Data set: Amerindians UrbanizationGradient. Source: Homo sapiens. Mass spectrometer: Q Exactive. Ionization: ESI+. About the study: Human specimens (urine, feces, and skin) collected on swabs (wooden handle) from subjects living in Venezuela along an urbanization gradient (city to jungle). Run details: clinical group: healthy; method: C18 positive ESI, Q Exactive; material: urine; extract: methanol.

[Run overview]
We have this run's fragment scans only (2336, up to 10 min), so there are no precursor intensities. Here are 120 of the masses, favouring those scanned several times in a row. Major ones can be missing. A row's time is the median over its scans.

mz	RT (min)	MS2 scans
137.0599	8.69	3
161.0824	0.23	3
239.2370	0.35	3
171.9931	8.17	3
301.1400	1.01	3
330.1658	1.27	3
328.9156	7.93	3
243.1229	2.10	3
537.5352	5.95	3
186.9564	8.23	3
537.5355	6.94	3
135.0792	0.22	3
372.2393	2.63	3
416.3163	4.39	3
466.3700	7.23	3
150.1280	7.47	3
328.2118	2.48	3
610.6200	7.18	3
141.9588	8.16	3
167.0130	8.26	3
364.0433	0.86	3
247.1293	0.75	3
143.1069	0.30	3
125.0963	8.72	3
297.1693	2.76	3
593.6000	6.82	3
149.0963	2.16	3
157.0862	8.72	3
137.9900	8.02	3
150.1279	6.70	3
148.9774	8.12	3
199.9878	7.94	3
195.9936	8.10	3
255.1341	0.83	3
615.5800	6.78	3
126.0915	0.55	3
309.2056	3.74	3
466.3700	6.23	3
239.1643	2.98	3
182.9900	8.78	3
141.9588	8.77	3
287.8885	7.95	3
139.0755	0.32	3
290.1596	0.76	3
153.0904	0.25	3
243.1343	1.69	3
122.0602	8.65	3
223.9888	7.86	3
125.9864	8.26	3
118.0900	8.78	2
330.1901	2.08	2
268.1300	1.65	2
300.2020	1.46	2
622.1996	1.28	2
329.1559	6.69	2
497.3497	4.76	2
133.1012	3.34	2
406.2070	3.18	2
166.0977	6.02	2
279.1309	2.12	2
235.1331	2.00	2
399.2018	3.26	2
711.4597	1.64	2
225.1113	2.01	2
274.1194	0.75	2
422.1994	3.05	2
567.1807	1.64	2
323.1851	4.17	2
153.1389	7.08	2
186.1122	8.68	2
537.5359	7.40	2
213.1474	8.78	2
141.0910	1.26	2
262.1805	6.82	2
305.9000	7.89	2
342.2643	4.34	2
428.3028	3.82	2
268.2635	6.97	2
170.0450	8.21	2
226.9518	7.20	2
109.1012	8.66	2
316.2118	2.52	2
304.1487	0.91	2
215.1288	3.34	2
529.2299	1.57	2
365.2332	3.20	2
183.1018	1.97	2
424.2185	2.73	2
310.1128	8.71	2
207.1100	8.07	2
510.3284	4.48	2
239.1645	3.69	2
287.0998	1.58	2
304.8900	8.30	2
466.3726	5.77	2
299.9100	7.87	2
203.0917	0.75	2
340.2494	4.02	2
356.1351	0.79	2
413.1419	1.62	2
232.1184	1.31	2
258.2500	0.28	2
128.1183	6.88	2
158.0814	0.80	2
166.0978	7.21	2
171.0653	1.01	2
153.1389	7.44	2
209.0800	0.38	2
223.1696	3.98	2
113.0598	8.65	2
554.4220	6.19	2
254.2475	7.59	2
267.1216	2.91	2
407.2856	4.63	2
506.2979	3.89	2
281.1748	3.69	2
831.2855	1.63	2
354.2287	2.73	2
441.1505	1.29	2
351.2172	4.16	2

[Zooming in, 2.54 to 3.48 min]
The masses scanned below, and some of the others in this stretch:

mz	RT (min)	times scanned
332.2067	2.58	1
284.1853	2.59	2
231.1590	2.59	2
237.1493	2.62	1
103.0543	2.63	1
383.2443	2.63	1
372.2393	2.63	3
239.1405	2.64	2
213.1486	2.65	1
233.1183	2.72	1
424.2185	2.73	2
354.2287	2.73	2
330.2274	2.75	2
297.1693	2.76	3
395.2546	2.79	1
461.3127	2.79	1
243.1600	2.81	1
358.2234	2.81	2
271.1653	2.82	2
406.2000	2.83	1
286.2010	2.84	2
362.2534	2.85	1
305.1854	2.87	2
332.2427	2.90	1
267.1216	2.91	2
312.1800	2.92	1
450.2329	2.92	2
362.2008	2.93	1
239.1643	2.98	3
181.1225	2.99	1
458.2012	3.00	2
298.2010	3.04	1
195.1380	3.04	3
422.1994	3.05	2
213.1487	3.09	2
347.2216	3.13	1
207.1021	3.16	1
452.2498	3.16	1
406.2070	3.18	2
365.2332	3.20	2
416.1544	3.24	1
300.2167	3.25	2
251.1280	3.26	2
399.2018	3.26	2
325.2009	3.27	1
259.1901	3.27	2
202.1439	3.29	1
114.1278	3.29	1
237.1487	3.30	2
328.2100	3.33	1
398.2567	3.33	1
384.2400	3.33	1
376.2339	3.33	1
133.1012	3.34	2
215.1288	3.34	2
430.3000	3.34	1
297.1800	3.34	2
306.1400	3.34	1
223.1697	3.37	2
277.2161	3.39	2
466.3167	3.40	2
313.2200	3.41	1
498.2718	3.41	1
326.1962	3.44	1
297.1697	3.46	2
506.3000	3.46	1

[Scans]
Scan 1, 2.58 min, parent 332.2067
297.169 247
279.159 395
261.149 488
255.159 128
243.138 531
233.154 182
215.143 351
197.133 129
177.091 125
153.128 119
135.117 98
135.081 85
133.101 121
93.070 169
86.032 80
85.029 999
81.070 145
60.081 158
[M+H]+ of CAR 9:1;O2, C16H29NO6 (rule-based lipid annotation). The places of the oxygens and of any double bond are not determined.
Annotated peaks:
297.169 = C16H25O5+ loss of H2O + NH3
279.159 = C16H23O4+ loss of 2 H2O + NH3
261.149 = C16H21O3+
255.159 = C14H23O4+ loss of C2H7NO2
243.138 = C16H19O2+
233.154 = C15H21O2+
215.143 = C15H19O+
197.133 = C15H17+
177.091 = C11H13O2+
153.128 = C10H17O+ loss of C6H13NO5
135.117 = C10H15+ loss of C6H15NO6
135.081 = C9H11O+
133.101 = C10H13+
93.070 = C7H9+
85.029 = C4H5O2+
81.070 = C6H9+
60.081 = C3H10N+

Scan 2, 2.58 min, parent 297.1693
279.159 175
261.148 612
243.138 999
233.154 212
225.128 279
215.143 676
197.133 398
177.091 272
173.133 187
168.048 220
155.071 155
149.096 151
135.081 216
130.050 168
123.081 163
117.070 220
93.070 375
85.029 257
Ion formula C16H25O5+; adduct and structure open. This ion alone may not settle the call.
Annotated peaks:
279.159 = C16H23O4+ loss of H2O
261.148 = C16H21O3+ loss of 2 H2O
243.138 = C16H19O2+ loss of 3 H2O
233.154 = C15H21O2+ loss of CH2O2 + H2O
225.128 = C16H17O+
215.143 = C15H19O+
197.133 = C15H17+
177.091 = C11H13O2+ loss of C5H12O3
173.133 = C13H17+ loss of C3H8O5
155.071 = C8H11O3+ loss of C8H14O2
149.096 = C10H13O+ loss of C6H12O4
135.081 = C9H11O+ loss of C7H14O4
123.081 = C8H11O+ loss of C8H14O4
117.070 = C9H9+ loss of C7H16O5
93.070 = C7H9+
85.029 = C4H5O2+

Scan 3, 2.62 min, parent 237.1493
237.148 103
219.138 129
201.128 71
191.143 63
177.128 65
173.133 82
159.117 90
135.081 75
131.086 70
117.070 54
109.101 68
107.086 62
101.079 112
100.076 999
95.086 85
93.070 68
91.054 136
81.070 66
Ion C14H21O3+, likely [M+H]+ of C14H20O3; structure open. Much of the strong signal is not assigned to this ion.

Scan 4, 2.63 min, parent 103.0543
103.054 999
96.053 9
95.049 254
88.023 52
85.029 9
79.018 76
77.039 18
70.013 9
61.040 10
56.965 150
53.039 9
Best ion formula, uncertain: C8H7+. May be an in-source fragment.

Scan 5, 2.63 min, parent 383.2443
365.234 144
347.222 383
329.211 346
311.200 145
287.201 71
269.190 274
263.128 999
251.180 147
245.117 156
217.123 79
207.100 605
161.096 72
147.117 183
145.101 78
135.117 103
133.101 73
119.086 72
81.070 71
Best ion formula, uncertain: C21H35O6+. A better scan would help confirm this.

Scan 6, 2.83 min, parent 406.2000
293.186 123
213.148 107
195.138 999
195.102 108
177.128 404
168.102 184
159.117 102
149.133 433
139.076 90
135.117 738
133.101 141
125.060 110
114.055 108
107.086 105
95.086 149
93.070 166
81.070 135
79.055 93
By mass alone: 159.117 C12H15+, 149.133 C11H17+, 135.117 C10H15+, 133.101 C10H13+, 114.055 C5H8NO2+, 107.086 C8H11+, 95.086 C7H11+, 93.070 C7H9+, 81.070 C6H9+, 79.055 C6H7+. Formula candidates: C25H28NO4+, score 0.19. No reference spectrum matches.

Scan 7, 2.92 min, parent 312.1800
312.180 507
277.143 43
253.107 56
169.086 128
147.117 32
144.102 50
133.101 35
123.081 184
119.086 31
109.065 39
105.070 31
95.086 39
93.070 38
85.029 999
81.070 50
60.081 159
Best ion formula, uncertain: C16H26NO5+.
Annotated peaks:
312.180 = C16H26NO5+ (precursor)
277.143 = C16H21O4+ loss of H2O + NH3
253.107 = C13H17O5+ loss of C3H9N
169.086 = C9H13O3+ loss of C7H13NO2
144.102 = C7H14NO2+ loss of C9H12O3
123.081 = C8H11O+ loss of C8H15NO4
85.029 = C4H5O2+
81.070 = C6H9+
60.081 = C3H10N+

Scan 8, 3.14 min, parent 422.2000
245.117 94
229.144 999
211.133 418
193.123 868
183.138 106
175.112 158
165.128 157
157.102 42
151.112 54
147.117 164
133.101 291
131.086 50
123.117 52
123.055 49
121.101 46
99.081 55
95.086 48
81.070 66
Ion C18H32NO10+, likely [M+NH4]+ of C18H28O10; structure open.
Annotated peaks:
245.117 = C15H17O3+
229.144 = C12H21O4+ loss of C6H11NO6
211.133 = C12H19O3+
193.123 = C12H17O2+
183.138 = C11H19O2+
175.112 = C12H15O+
165.128 = C11H17O+
157.102 = C12H13+
151.112 = C10H15O+
147.117 = C11H15+
133.101 = C10H13+
131.086 = C10H11+
123.117 = C9H15+
121.101 = C9H13+
99.081 = C6H11O+
95.086 = C7H11+
81.070 = C6H9+

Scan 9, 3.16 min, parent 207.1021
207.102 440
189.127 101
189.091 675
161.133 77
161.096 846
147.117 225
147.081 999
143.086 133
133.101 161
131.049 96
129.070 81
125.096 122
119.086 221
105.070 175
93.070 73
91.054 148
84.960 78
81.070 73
Ion formula C12H15O3+; adduct and structure open. May be an in-source fragment.
Annotated peaks:
207.102 = C12H15O3+ (precursor)
189.091 = C12H13O2+ loss of H2O
161.096 = C11H13O+ loss of CH2O2
147.081 = C10H11O+ loss of C2H4O2
143.086 = C11H11+ loss of CH2O2 + H2O
133.101 = C10H13+ loss of C2H2O3
131.049 = C9H7O+ loss of C3H8O2
129.070 = C10H9+ loss of C2H6O3
125.096 = C8H13O+ loss of C4H2O2
119.086 = C9H11+ loss of C3H4O3
105.070 = C8H9+ loss of C4H6O3
93.070 = C7H9+ loss of C5H6O3
91.054 = C7H7+ loss of C5H8O3
81.070 = C6H9+ loss of C6H6O3

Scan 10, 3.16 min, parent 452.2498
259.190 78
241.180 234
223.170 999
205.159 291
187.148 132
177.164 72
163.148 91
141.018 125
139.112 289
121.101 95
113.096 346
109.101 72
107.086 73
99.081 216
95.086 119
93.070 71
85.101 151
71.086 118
Ion C20H38NO10+, likely [M+NH4]+ of C20H34O10; structure open.
Annotated peaks:
259.190 = C14H27O4+ loss of C6H11NO6
241.180 = C14H25O3+
223.170 = C14H23O2+
205.159 = C14H21O+
187.148 = C14H19+
177.164 = C13H21+
163.148 = C12H19+
141.018 = C6H5O4+
139.112 = C9H15O+
121.101 = C9H13+
113.096 = C7H13O+
109.101 = C8H13+
107.086 = C8H11+
99.081 = C6H11O+
95.086 = C7H11+
93.070 = C7H9+
85.101 = C6H13+
71.086 = C5H11+

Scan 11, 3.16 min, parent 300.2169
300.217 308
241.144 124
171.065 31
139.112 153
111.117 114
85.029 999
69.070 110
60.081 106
Lipid: CAR 9:1 (C16H29NO4, [M+H]+).
Annotated peaks:
300.217 = C16H30NO4+ (precursor)
241.144 = C13H21O4+ loss of C3H9N
139.112 = C9H15O+ loss of C7H15NO3
111.117 = C8H15+ loss of C8H15NO4
85.029 = C4H5O2+
69.070 = C5H9+
60.081 = C3H10N+

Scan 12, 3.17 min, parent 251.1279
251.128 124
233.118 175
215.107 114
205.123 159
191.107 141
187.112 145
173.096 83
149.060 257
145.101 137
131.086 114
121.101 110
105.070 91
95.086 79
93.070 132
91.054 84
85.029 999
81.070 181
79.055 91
Ion formula C14H19O4+; adduct and structure open.
Annotated peaks:
251.128 = C14H19O4+ (precursor)
233.118 = C14H17O3+ loss of H2O
215.107 = C14H15O2+ loss of 2 H2O
205.123 = C13H17O2+ loss of CH2O2
191.107 = C12H15O2+ loss of C2H4O2
187.112 = C13H15O+ loss of CH2O2 + H2O
173.096 = C12H13O+ loss of C2H6O3
149.060 = C9H9O2+ loss of C5H10O2
145.101 = C11H13+ loss of C3H6O4
131.086 = C10H11+ loss of C4H8O4
121.101 = C9H13+ loss of C5H6O4
105.070 = C8H9+ loss of C6H10O4
95.086 = C7H11+ loss of C7H8O4
93.070 = C7H9+ loss of C7H10O4
91.054 = C7H7+ loss of C7H12O4
85.029 = C4H5O2+ loss of C10H14O2
81.070 = C6H9+ loss of C8H10O4
79.055 = C6H7+ loss of C8H12O4

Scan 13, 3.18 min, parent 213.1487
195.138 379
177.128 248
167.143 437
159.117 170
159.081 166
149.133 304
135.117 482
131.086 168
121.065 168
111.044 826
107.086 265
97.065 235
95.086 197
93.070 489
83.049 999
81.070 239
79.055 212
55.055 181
Ion C12H21O3+, likely [M+H]+ of C12H20O3; structure open.
Structure candidates for C12H20O3 [M+H]+, most likely first:
Dihydrojasmonic Acid, CCCCCC1C(=O)CCC1CC(=O)O (0.48)
other (0.52)
Annotated peaks:
195.138 = C12H19O2+ loss of H2O
177.128 = C12H17O+ loss of 2 H2O
167.143 = C11H19O+ loss of CH2O2
159.117 = C12H15+ loss of 3 H2O
149.133 = C11H17+ loss of CH2O2 + H2O
135.117 = C10H15+ loss of C2H6O3
131.086 = C10H11+
111.044 = C6H7O2+ loss of C6H14O
107.086 = C8H11+ loss of C4H10O3
97.065 = C6H9O+ loss of C6H12O2
95.086 = C7H11+ loss of C5H10O3
93.070 = C7H9+ loss of C5H12O3
83.049 = C5H7O+ loss of C7H14O2
81.070 = C6H9+ loss of C6H12O3
79.055 = C6H7+ loss of C6H14O3
55.055 = C4H7+ loss of C8H14O3

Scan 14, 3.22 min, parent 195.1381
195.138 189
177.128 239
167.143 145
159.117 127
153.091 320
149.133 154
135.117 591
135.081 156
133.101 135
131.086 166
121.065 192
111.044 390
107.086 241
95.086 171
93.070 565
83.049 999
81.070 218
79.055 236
Ion formula C12H19O2+; adduct and structure open.
Annotated peaks:
195.138 = C12H19O2+ (precursor)
177.128 = C12H17O+ loss of H2O
167.143 = C11H19O+ loss of CO
159.117 = C12H15+ loss of 2 H2O
153.091 = C9H13O2+ loss of C3H6
149.133 = C11H17+ loss of CH2O2
135.117 = C10H15+ loss of C2H4O2
135.081 = C9H11O+ loss of C3H8O
133.101 = C10H13+ loss of C2H6O2
131.086 = C10H11+
121.065 = C8H9O+ loss of C4H10O
111.044 = C6H7O2+ loss of C6H12
107.086 = C8H11+ loss of C4H8O2
95.086 = C7H11+ loss of C5H8O2
93.070 = C7H9+ loss of C5H10O2
83.049 = C5H7O+ loss of C7H12O
81.070 = C6H9+ loss of C6H10O2
79.055 = C6H7+ loss of C6H12O2

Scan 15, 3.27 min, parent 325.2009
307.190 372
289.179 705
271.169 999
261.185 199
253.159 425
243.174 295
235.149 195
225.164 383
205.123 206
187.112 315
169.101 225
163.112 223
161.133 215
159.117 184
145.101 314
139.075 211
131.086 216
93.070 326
Ion formula C18H29O5+; adduct and structure open.
Annotated peaks:
307.190 = C18H27O4+ loss of H2O
289.179 = C18H25O3+ loss of 2 H2O
271.169 = C18H23O2+ loss of 3 H2O
261.185 = C17H25O2+ loss of CH2O2 + H2O
253.159 = C18H21O+
243.174 = C17H23O+
235.149 = C18H19+
225.164 = C17H21+
205.123 = C13H17O2+ loss of C5H12O3
169.101 = C13H13+
163.112 = C11H15O+ loss of C7H14O4
161.133 = C12H17+ loss of C6H12O5
159.117 = C12H15+ loss of C6H14O5
145.101 = C11H13+ loss of C7H16O5
139.075 = C8H11O2+ loss of C10H18O3
131.086 = C10H11+ loss of C8H18O5
93.070 = C7H9+

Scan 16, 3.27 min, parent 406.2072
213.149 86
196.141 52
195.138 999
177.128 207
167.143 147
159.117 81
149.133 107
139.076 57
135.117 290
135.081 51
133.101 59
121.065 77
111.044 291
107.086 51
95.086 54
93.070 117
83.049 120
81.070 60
Ion C18H32NO9+, likely [M+NH4]+ of C18H28O9; structure open.
Annotated peaks:
213.149 = C12H21O3+ loss of C6H11NO6
195.138 = C12H19O2+
177.128 = C12H17O+
167.143 = C11H19O+
159.117 = C12H15+
149.133 = C11H17+
139.076 = C8H11O2+
135.117 = C10H15+
135.081 = C9H11O+
133.101 = C10H13+
121.065 = C8H9O+
111.044 = C6H7O2+
107.086 = C8H11+
95.086 = C7H11+
93.070 = C7H9+
83.049 = C5H7O+
81.070 = C6H9+

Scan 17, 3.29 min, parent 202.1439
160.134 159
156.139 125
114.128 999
[M+H]+ of C10H19NO3, probably N-Acetylaminooctanoic acid, CCCCCCC(NC(C)=O)C(=O)O. Likely class: Carboxylic acids and derivatives.
Structure candidates for C10H19NO3 [M+H]+, most likely first:
N-Acetylaminooctanoic acid, CCCCCCC(NC(C)=O)C(=O)O (0.73)
other (0.27)
Annotated peaks:
160.134 = C8H18NO2+ loss of C2H2O
156.139 = C9H18NO+ loss of CH2O2
114.128 = C7H16N+ loss of C3H4O3

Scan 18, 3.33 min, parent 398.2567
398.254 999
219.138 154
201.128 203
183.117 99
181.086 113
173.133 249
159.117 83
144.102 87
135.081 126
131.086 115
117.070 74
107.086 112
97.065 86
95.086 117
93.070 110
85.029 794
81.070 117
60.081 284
Best ion formula, uncertain: C21H36NO6+.
Annotated peaks:
398.254 = C21H36NO6+ (precursor)
219.138 = C14H19O2+ loss of C7H17NO4
201.128 = C14H17O+
183.117 = C14H15+
181.086 = C10H13O3+
173.133 = C13H17+
159.117 = C12H15+
144.102 = C7H14NO2+
135.081 = C9H11O+
131.086 = C10H11+
117.070 = C9H9+
107.086 = C8H11+
97.065 = C6H9O+
95.086 = C7H11+
93.070 = C7H9+
85.029 = C4H5O2+
81.070 = C6H9+
60.081 = C3H10N+

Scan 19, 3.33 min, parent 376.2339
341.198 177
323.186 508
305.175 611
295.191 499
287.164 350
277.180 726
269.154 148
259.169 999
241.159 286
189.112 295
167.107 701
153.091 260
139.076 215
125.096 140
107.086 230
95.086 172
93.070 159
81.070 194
Ion C18H34NO7+, likely [M+NH4]+ of C18H30O7; structure open. A better scan would help confirm this.
Annotated peaks:
341.198 = C18H29O6+ loss of H2O + NH3
323.186 = C18H27O5+ loss of 2 H2O + NH3
305.175 = C18H25O4+
295.191 = C17H27O4+
287.164 = C18H23O3+
277.180 = C17H25O3+
259.169 = C17H23O2+
241.159 = C17H21O+
189.112 = C9H17O4+ loss of C9H17NO3
167.107 = C10H15O2+
153.091 = C9H13O2+
139.076 = C8H11O2+
125.096 = C8H13O+
107.086 = C8H11+
95.086 = C7H11+
93.070 = C7H9+
81.070 = C6H9+

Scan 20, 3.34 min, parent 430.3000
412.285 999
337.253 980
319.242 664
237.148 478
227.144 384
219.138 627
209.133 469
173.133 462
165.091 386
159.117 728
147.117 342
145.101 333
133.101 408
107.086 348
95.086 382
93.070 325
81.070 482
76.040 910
By mass alone: 173.133 C13H17+, 159.117 C12H15+, 147.117 C11H15+, 145.101 C11H13+, 133.101 C10H13+, 107.086 C8H11+, 95.086 C7H11+, 93.070 C7H9+, 81.070 C6H9+, 76.040 C2H6NO2+. No confident formula. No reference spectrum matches.

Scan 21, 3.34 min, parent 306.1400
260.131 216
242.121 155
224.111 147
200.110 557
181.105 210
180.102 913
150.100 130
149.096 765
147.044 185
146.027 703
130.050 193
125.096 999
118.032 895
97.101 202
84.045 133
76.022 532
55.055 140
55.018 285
By mass alone: 97.101 C7H13+, 84.045 C4H6NO+, 55.055 C4H7+, 55.018 C3H3O+. No confident formula. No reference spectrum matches.

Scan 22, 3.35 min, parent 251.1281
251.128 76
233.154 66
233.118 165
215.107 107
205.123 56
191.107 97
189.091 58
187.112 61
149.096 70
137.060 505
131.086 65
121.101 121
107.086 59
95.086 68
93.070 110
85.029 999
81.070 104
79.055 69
Ion formula C14H19O4+; adduct and structure open.
Annotated peaks:
251.128 = C14H19O4+ (precursor)
233.118 = C14H17O3+ loss of H2O
215.107 = C14H15O2+ loss of 2 H2O
205.123 = C13H17O2+ loss of CH2O2
191.107 = C12H15O2+ loss of C2H4O2
189.091 = C12H13O2+ loss of C2H6O2
187.112 = C13H15O+ loss of CH2O2 + H2O
149.096 = C10H13O+ loss of C4H6O3
137.060 = C8H9O2+ loss of C6H10O2
131.086 = C10H11+ loss of C4H8O4
121.101 = C9H13+ loss of C5H6O4
107.086 = C8H11+ loss of C6H8O4
95.086 = C7H11+ loss of C7H8O4
93.070 = C7H9+ loss of C7H10O4
85.029 = C4H5O2+ loss of C10H14O2
81.070 = C6H9+ loss of C8H10O4
79.055 = C6H7+ loss of C8H12O4

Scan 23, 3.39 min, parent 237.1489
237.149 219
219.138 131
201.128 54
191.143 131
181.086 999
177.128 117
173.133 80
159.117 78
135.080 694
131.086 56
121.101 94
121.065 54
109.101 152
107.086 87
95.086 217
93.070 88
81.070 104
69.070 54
Ion formula C14H21O3+; adduct and structure open.
Annotated peaks:
237.149 = C14H21O3+ (precursor)
219.138 = C14H19O2+ loss of H2O
201.128 = C14H17O+ loss of 2 H2O
191.143 = C13H19O+ loss of CH2O2
181.086 = C10H13O3+ loss of C4H8
177.128 = C12H17O+ loss of C2H4O2
173.133 = C13H17+ loss of CH2O2 + H2O
159.117 = C12H15+ loss of C2H6O3
135.080 = C9H11O+ loss of C5H10O2
131.086 = C10H11+ loss of C4H10O3
121.101 = C9H13+ loss of C5H8O3
121.065 = C8H9O+ loss of C6H12O2
109.101 = C8H13+ loss of C6H8O3
107.086 = C8H11+ loss of C6H10O3
95.086 = C7H11+ loss of C7H10O3
93.070 = C7H9+ loss of C7H12O3
81.070 = C6H9+ loss of C8H12O3
69.070 = C5H9+ loss of C9H12O3

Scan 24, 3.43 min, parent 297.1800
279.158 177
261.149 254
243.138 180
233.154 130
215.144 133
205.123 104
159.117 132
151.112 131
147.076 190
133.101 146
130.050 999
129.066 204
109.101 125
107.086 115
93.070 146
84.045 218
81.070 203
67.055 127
Ion formula C15H25N2O4+; adduct and structure open. Likely class: Carboxylic acids and derivatives.
Annotated peaks:
205.123 = C13H17O2+ loss of C2H8N2O2
159.117 = C12H15+ loss of C3H10N2O4
151.112 = C10H15O+ loss of C5H10N2O3
147.076 = C5H11N2O3+ loss of C10H14O
133.101 = C10H13+ loss of C5H12N2O4
130.050 = C5H8NO3+ loss of C10H17NO
129.066 = C5H9N2O2+ loss of C10H16O2
109.101 = C8H13+ loss of C7H12N2O4
107.086 = C8H11+ loss of C7H14N2O4
93.070 = C7H9+
84.045 = C4H6NO+
81.070 = C6H9+
67.055 = C5H7+

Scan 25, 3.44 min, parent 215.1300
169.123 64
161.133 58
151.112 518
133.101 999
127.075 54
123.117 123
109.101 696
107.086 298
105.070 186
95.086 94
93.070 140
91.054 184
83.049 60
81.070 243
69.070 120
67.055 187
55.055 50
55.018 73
By mass alone: 161.133 C12H17+, 123.117 C9H15+, 109.101 C8H13+, 107.086 C8H11+, 95.086 C7H11+, 93.070 C7H9+, 81.070 C6H9+, 69.070 C5H9+, 67.055 C5H7+, 55.055 C4H7+, 55.018 C3H3O+. No confident formula. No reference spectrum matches.

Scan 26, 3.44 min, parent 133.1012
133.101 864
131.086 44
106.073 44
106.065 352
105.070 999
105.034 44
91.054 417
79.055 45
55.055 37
Ion formula C10H13+; adduct and structure open.
Annotated peaks:
133.101 = C10H13+ (precursor)
105.070 = C8H9+ loss of C2H4
91.054 = C7H7+ loss of C3H6
79.055 = C6H7+ loss of C4H6

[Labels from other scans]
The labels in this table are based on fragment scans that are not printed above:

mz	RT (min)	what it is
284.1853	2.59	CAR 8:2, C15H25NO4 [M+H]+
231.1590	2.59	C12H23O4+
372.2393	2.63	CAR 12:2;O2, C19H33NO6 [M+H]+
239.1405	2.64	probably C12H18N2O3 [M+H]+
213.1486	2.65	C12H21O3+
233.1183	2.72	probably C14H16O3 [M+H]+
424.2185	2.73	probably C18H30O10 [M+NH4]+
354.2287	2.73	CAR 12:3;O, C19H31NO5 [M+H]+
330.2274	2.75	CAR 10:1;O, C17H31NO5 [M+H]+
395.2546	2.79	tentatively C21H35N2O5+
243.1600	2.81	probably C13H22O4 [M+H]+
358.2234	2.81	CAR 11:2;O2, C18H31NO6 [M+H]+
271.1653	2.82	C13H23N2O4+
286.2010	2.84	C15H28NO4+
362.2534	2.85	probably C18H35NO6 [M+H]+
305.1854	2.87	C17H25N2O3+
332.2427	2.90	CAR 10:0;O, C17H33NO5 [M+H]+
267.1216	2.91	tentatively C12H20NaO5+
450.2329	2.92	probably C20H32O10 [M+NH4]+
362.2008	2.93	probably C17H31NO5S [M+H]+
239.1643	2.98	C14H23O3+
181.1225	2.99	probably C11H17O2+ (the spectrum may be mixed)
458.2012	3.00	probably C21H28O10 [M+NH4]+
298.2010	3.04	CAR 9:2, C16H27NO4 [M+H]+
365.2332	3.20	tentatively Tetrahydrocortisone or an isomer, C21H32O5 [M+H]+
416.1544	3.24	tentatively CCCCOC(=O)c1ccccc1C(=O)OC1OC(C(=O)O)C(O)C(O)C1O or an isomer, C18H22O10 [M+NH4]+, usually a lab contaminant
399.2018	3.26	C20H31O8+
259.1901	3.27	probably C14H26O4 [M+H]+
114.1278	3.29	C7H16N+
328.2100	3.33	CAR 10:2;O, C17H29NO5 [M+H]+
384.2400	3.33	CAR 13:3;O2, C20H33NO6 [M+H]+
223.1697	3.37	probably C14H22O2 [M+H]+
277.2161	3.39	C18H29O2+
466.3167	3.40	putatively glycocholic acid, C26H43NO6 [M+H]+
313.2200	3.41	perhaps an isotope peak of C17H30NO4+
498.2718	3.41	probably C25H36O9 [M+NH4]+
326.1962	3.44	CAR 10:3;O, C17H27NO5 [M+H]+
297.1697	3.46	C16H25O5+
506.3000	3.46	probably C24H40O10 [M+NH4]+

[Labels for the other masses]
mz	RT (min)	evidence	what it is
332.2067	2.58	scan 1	CAR 9:1;O2, C16H29NO6 [M+H]+
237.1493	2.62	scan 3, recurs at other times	probably C14H20O3 [M+H]+ (the spectrum may be mixed) (perhaps background, or a peak's tail)
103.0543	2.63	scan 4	tentatively C8H7+
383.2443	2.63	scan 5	tentatively C21H35O6+
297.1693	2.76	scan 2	probably C16H25O5+
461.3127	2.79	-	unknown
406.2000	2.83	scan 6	unknown
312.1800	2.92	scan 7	tentatively C16H26NO5+
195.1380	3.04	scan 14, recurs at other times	C12H19O2+ (perhaps background, or a peak's tail)
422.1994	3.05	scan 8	probably C18H28O10 [M+NH4]+
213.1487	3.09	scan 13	probably C12H20O3 [M+H]+
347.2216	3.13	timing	probably [M+H-H2O]+ of the molecule that gives 365.2332 (tentatively Tetrahydrocortisone or an isomer)
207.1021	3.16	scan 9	C12H15O3+
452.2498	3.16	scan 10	probably C20H34O10 [M+NH4]+
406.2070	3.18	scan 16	probably C18H28O9 [M+NH4]+
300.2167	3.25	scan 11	CAR 9:1, C16H29NO4 [M+H]+
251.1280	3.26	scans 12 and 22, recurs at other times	C14H19O4+ (perhaps background, or a peak's tail)
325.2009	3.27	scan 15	C18H29O5+
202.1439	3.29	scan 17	likely N-Acetylaminooctanoic acid, C10H19NO3 [M+H]+
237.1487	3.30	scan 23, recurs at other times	C14H21O3+ (perhaps background, or a peak's tail)
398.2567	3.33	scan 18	tentatively C21H36NO6+
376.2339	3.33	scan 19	probably C18H30O7 [M+NH4]+
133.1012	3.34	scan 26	C10H13+
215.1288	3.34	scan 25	unknown
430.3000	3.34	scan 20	unknown
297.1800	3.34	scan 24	C15H25N2O4+
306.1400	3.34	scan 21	unknown

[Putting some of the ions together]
- At 3.20 min, 2 masses probably come from one molecule, tentatively Tetrahydrocortisone or an isomer (C21H32O5): 365.2332 [M+H]+ and 347.2216 [M+H-H2O]+.